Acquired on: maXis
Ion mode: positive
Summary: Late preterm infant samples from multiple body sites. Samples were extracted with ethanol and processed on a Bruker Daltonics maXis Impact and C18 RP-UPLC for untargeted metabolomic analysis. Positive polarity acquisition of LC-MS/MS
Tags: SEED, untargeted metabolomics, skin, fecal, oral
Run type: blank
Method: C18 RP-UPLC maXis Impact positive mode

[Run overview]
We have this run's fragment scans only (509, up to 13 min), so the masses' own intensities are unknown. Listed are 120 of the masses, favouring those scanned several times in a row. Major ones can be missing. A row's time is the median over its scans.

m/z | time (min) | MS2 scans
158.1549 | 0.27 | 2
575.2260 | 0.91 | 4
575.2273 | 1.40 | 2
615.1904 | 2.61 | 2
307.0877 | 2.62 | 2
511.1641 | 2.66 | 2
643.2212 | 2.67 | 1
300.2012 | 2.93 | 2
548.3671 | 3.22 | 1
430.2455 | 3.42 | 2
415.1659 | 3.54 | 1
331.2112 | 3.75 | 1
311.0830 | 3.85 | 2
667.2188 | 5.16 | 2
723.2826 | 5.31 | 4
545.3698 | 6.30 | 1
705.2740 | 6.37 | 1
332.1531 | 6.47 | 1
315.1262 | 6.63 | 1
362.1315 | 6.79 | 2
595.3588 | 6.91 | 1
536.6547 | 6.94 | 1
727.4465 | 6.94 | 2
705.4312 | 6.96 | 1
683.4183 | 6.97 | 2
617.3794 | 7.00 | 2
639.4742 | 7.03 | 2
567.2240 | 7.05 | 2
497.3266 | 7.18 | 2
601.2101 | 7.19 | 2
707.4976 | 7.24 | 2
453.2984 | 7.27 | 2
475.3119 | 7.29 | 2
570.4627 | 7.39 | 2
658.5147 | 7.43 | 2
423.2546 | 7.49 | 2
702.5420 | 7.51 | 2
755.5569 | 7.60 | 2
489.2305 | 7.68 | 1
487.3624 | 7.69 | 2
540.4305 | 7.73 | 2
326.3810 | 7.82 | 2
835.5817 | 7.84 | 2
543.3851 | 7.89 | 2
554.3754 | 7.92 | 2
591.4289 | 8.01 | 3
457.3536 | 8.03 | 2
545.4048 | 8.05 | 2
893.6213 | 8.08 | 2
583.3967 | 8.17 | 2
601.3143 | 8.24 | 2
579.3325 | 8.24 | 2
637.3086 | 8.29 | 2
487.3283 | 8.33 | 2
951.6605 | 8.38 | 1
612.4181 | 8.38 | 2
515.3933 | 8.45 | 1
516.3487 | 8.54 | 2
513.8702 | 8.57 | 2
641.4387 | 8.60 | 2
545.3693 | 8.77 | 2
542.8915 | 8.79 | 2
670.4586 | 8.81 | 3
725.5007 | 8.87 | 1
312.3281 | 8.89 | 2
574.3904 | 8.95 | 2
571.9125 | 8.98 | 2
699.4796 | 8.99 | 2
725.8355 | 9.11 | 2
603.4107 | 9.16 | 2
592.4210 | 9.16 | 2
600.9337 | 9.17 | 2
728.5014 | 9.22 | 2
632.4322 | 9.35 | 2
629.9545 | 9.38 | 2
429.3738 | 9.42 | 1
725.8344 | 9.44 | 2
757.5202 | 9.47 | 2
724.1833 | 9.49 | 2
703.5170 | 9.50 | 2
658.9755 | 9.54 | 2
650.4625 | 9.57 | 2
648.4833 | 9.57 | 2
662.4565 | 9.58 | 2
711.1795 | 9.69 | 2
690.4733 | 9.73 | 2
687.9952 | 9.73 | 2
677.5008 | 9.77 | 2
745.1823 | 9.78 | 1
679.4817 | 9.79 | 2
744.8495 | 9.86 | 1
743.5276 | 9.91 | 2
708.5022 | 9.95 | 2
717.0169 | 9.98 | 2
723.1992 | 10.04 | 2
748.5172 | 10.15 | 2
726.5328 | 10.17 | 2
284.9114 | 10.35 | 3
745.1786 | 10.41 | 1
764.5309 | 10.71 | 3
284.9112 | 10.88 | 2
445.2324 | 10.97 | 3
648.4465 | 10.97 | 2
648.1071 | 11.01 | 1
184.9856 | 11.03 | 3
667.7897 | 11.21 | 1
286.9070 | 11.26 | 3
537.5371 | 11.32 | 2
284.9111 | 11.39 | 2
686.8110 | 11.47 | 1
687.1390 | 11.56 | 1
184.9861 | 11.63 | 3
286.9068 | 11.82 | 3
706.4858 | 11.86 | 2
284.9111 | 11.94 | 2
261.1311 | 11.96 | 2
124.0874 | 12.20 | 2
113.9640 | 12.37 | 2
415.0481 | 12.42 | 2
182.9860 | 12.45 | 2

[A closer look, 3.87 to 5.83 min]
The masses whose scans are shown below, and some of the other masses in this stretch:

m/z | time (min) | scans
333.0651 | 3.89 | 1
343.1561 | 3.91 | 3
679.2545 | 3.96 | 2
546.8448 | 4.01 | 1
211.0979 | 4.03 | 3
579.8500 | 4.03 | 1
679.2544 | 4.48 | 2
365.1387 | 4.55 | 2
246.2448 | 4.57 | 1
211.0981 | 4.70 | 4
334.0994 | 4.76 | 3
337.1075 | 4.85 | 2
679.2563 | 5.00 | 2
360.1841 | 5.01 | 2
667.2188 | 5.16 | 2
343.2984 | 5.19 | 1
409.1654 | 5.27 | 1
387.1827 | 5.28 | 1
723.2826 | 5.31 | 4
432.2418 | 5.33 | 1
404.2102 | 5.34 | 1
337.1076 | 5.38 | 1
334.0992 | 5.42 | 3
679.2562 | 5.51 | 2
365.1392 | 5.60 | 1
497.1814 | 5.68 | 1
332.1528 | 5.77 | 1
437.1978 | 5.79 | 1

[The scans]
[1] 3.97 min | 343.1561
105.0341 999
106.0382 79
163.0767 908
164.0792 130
Tentatively Di(propylene glycol) dibenzoate, CC(COCC(C)OC(=O)c1ccccc1)OC(=O)c1ccccc1 (C20H22O5, [M+H]+). Estimated probability 0.61. Class: Benzene and substituted derivatives.
Peak assignments: 105.0341 = C7H5O+; 163.0767 = C10H11O2+
Ranked candidates for C20H22O5 [M+H]+: Di(propylene glycol) dibenzoate, CC(COCC(C)OC(=O)c1ccccc1)OC(=O)c1ccccc1, p=61%; 2-(2-benzoyloxypropoxy)propyl benzoate, CC(COC(=O)c1ccccc1)OCC(C)OC(=O)c1ccccc1, p=11%; 3-(3-benzoyloxypropoxy)propyl benzoate, O=C(OCCCOCCCOC(=O)c1ccccc1)c1ccccc1, p=10%; 2-(1-benzoyloxypropan-2-yloxy)propyl benzoate, CC(COC(=O)c1ccccc1)OC(C)COC(=O)c1ccccc1, p=9%; not listed, p=9%

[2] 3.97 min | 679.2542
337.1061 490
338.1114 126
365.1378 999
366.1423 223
Candidate ion formulas, none certain: C40H39O10+ 0.16. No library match.

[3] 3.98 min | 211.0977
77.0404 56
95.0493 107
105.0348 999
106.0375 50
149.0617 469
[M+H]+ of C11H14O4, probably 2-(2-Hydroxyethoxy)ethyl benzoate, O=C(OCCOCCO)c1ccccc1. Estimated probability 0.75. Class: Benzene and substituted derivatives.
Peak assignments: 77.0404 = C6H5+ phenyl; 95.0493 = C6H7O+; 105.0348 = C7H5O+ benzoyl; 149.0617 = C9H9O2+ (piece *CCOC(=O)c1ccccc1)
Ranked candidates for C11H14O4 [M+H]+: 2-(2-Hydroxyethoxy)ethyl benzoate, O=C(OCCOCCO)c1ccccc1, p=75%; not listed, p=25%

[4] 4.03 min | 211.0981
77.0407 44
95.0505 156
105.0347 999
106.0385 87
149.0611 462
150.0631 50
[M+H]+ of C11H14O4, probably 2-(2-Hydroxyethoxy)ethyl benzoate, O=C(OCCOCCO)c1ccccc1. Estimated probability 0.75. Class: Benzene and substituted derivatives.
Peak assignments: 95.0505 = C6H7O+; 105.0347 = C7H5O+ benzoyl; 149.0611 = C9H9O2+ (piece *CCOC(=O)c1ccccc1)
Ranked candidates for C11H14O4 [M+H]+: 2-(2-Hydroxyethoxy)ethyl benzoate, O=C(OCCOCCO)c1ccccc1, p=75%; not listed, p=25%

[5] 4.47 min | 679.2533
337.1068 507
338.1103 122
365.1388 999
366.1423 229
Candidate ion formulas, none certain: C40H39O10+ 0.16. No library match.

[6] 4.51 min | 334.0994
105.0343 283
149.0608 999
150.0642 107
No formula scored well. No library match.

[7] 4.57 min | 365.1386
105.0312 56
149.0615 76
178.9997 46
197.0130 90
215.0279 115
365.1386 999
Best ion formula, uncertain: C20H22NaO5+. A better scan would help confirm this.

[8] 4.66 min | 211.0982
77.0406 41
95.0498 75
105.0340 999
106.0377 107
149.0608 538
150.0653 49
[M+H]+ of C11H14O4, probably 2-(2-Hydroxyethoxy)ethyl benzoate, O=C(OCCOCCO)c1ccccc1. Estimated probability 0.75. Class: Benzene and substituted derivatives.
Peak assignments: 77.0406 = C6H5+ phenyl; 95.0498 = C6H7O+; 105.0340 = C7H5O+ benzoyl; 149.0608 = C9H9O2+ (piece *CCOC(=O)c1ccccc1)
Ranked candidates for C11H14O4 [M+H]+: 2-(2-Hydroxyethoxy)ethyl benzoate, O=C(OCCOCCO)c1ccccc1, p=75%; not listed, p=25%

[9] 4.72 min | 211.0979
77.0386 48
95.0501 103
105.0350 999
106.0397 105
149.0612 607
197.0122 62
[M+H]+ of C11H14O4, probably 2-(2-Hydroxyethoxy)ethyl benzoate, O=C(OCCOCCO)c1ccccc1. Estimated probability 0.75. Class: Benzene and substituted derivatives.
Peak assignments: 77.0386 = C6H5+ phenyl; 95.0501 = C6H7O+; 105.0350 = C7H5O+ benzoyl; 149.0612 = C9H9O2+ (piece *CCOC(=O)c1ccccc1)
Ranked candidates for C11H14O4 [M+H]+: 2-(2-Hydroxyethoxy)ethyl benzoate, O=C(OCCOCCO)c1ccccc1, p=75%; not listed, p=25%

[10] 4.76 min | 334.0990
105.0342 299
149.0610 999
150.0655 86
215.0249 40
No formula scored well. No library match.

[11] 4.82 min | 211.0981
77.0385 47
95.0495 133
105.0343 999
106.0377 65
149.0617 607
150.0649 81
[M+H]+ of C11H14O4, probably 2-(2-Hydroxyethoxy)ethyl benzoate, O=C(OCCOCCO)c1ccccc1. Estimated probability 0.76.
Peak assignments: 77.0385 = C6H5+ phenyl; 95.0495 = C6H7O+; 105.0343 = C7H5O+ benzoyl; 149.0617 = C9H9O2+ (piece *CCOC(=O)c1ccccc1)
Ranked candidates for C11H14O4 [M+H]+: 2-(2-Hydroxyethoxy)ethyl benzoate, O=C(OCCOCCO)c1ccccc1, p=76%; not listed, p=24%

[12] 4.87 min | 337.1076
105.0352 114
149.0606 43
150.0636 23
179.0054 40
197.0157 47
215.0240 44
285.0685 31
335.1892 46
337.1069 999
Best ion formula, uncertain: C18H18NaO5+. A better scan would help confirm this.

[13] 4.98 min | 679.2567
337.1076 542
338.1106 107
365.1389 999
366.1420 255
Candidate ion formulas, none certain: C33H43O15+ 0.28. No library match.

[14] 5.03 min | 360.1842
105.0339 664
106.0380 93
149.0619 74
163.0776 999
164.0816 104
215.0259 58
Tentatively Di(propylene glycol) dibenzoate, CC(COCC(C)OC(=O)c1ccccc1)OC(=O)c1ccccc1 (C20H22O5, [M+NH4]+). Estimated probability 0.63. Class: Benzene and substituted derivatives.
Peak assignments: 105.0339 = C7H5O+; 149.0619 = C9H9O2+; 163.0776 = C10H11O2+
Ranked candidates for C20H22O5 [M+NH4]+: Di(propylene glycol) dibenzoate, CC(COCC(C)OC(=O)c1ccccc1)OC(=O)c1ccccc1, p=63%; 2-(2-benzoyloxypropoxy)propyl benzoate, CC(COC(=O)c1ccccc1)OCC(C)OC(=O)c1ccccc1, p=14%; 2-(1-benzoyloxypropan-2-yloxy)propyl benzoate, CC(COC(=O)c1ccccc1)OC(C)COC(=O)c1ccccc1, p=6%; 3-(3-benzoyloxypropoxy)propyl benzoate, O=C(OCCCOCCCOC(=O)c1ccccc1)c1ccccc1, p=4%; not listed, p=13%

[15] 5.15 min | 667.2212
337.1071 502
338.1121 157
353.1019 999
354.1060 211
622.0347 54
Candidate ion formulas, none certain: C31H39O16+ 0.39; C38H35O11+ 0.14. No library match.

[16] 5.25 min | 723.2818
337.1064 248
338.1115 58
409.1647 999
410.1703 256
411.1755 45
Candidate ion formulas, none certain: C42H43O11+ 0.17. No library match.

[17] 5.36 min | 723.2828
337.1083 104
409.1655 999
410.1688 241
Candidate ion formulas, none certain: C42H43O11+ 0.13. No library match.

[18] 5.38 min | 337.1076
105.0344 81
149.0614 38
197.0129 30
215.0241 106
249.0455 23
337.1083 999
Best ion formula, uncertain: C18H18NaO5+.

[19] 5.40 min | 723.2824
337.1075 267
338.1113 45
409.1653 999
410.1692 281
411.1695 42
Candidate ion formulas, none certain: C35H47O16+ 0.22; C42H43O11+ 0.11; C33H48NaO16+ 0.08. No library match.

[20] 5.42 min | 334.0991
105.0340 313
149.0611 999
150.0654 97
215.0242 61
No formula scored well. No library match.

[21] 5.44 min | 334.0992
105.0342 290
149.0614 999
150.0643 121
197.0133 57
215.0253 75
No formula scored well. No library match.

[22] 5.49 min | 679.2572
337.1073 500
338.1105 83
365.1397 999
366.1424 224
Candidate ion formulas, none certain: C33H43O15+ 0.30; C40H39O10+ 0.12. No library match.

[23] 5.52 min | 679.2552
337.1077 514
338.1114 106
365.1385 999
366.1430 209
Candidate ion formulas, none certain: C40H39O10+ 0.17. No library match.

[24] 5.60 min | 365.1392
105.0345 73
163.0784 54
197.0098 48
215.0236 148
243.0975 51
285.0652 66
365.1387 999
Best ion formula, uncertain: C20H22NaO5+. A better scan would help confirm this.

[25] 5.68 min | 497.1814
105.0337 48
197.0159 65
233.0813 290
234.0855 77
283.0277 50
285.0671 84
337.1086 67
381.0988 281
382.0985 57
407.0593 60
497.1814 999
C25H30NaO9+; most likely C25H30O9 as [M+Na]+. No structure assigned. Estimated probability 0.83. Class: Benzene and substituted derivatives. A better scan would help confirm this.
Peak assignments: 105.0337 = C7H5O+; 381.0988 = C19H18NaO7+; 497.1814 = precursor

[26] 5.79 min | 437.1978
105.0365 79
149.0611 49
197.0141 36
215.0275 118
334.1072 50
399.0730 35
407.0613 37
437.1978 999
Best ion formula, uncertain: C24H30NaO6+. A better scan would help confirm this.

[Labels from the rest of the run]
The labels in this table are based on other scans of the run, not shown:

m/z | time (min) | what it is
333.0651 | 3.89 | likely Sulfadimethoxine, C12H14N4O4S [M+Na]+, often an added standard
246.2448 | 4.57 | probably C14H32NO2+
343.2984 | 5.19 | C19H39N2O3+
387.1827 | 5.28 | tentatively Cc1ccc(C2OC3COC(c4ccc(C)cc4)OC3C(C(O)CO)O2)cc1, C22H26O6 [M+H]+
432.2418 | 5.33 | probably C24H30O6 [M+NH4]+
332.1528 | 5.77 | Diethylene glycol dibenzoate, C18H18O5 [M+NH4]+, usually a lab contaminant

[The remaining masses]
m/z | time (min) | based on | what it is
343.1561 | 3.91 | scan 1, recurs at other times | tentatively Di(propylene glycol) dibenzoate, C20H22O5 [M+H]+, usually a lab contaminant (perhaps background, or a peak's tail)
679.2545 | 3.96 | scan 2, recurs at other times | unassigned (perhaps background, or a peak's tail)
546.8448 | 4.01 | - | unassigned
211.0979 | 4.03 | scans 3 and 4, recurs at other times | likely 2-(2-Hydroxyethoxy)ethyl benzoate, C11H14O4 [M+H]+, usually a lab contaminant (perhaps background, or a peak's tail)
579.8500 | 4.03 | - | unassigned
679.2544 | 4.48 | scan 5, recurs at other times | unassigned (perhaps background, or a peak's tail)
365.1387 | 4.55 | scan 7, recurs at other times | tentatively C20H22NaO5+ (perhaps background, or a peak's tail)
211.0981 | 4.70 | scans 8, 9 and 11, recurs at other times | likely 2-(2-Hydroxyethoxy)ethyl benzoate, C11H14O4 [M+H]+, usually a lab contaminant (perhaps background, or a peak's tail)
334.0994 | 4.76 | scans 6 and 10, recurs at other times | unassigned (perhaps background, or a peak's tail)
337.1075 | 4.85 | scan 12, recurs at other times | tentatively C18H18NaO5+ (perhaps background, or a peak's tail)
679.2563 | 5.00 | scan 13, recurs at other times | unassigned (perhaps background, or a peak's tail)
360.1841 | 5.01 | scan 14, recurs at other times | tentatively Di(propylene glycol) dibenzoate, C20H22O5 [M+NH4]+, usually a lab contaminant (perhaps background, or a peak's tail)
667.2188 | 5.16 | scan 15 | unassigned
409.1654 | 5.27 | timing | probably [M+Na]+ of the molecule that gives 387.1827 (C22H26O6)
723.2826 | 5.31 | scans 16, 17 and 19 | unassigned
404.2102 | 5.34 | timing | probably [M+NH4]+ of the molecule that gives 387.1827 (C22H26O6)
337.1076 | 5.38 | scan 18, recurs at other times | tentatively C18H18NaO5+ (perhaps background, or a peak's tail)
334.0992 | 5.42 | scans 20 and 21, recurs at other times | unassigned (perhaps background, or a peak's tail)
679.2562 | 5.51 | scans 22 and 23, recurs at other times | unassigned (perhaps background, or a peak's tail)
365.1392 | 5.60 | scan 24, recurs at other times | tentatively C20H22NaO5+ (perhaps background, or a peak's tail)
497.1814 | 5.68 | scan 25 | probably C25H30O9 [M+Na]+
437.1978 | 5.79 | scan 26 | tentatively C24H30NaO6+

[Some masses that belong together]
- At 5.28 min, 3 masses probably come from one molecule, tentatively Cc1ccc(C2OC3COC(c4ccc(C)cc4)OC3C(C(O)CO)O2)cc1 (C22H26O6): 387.1827 [M+H]+, 409.1654 [M+Na]+ and 404.2102 [M+NH4]+.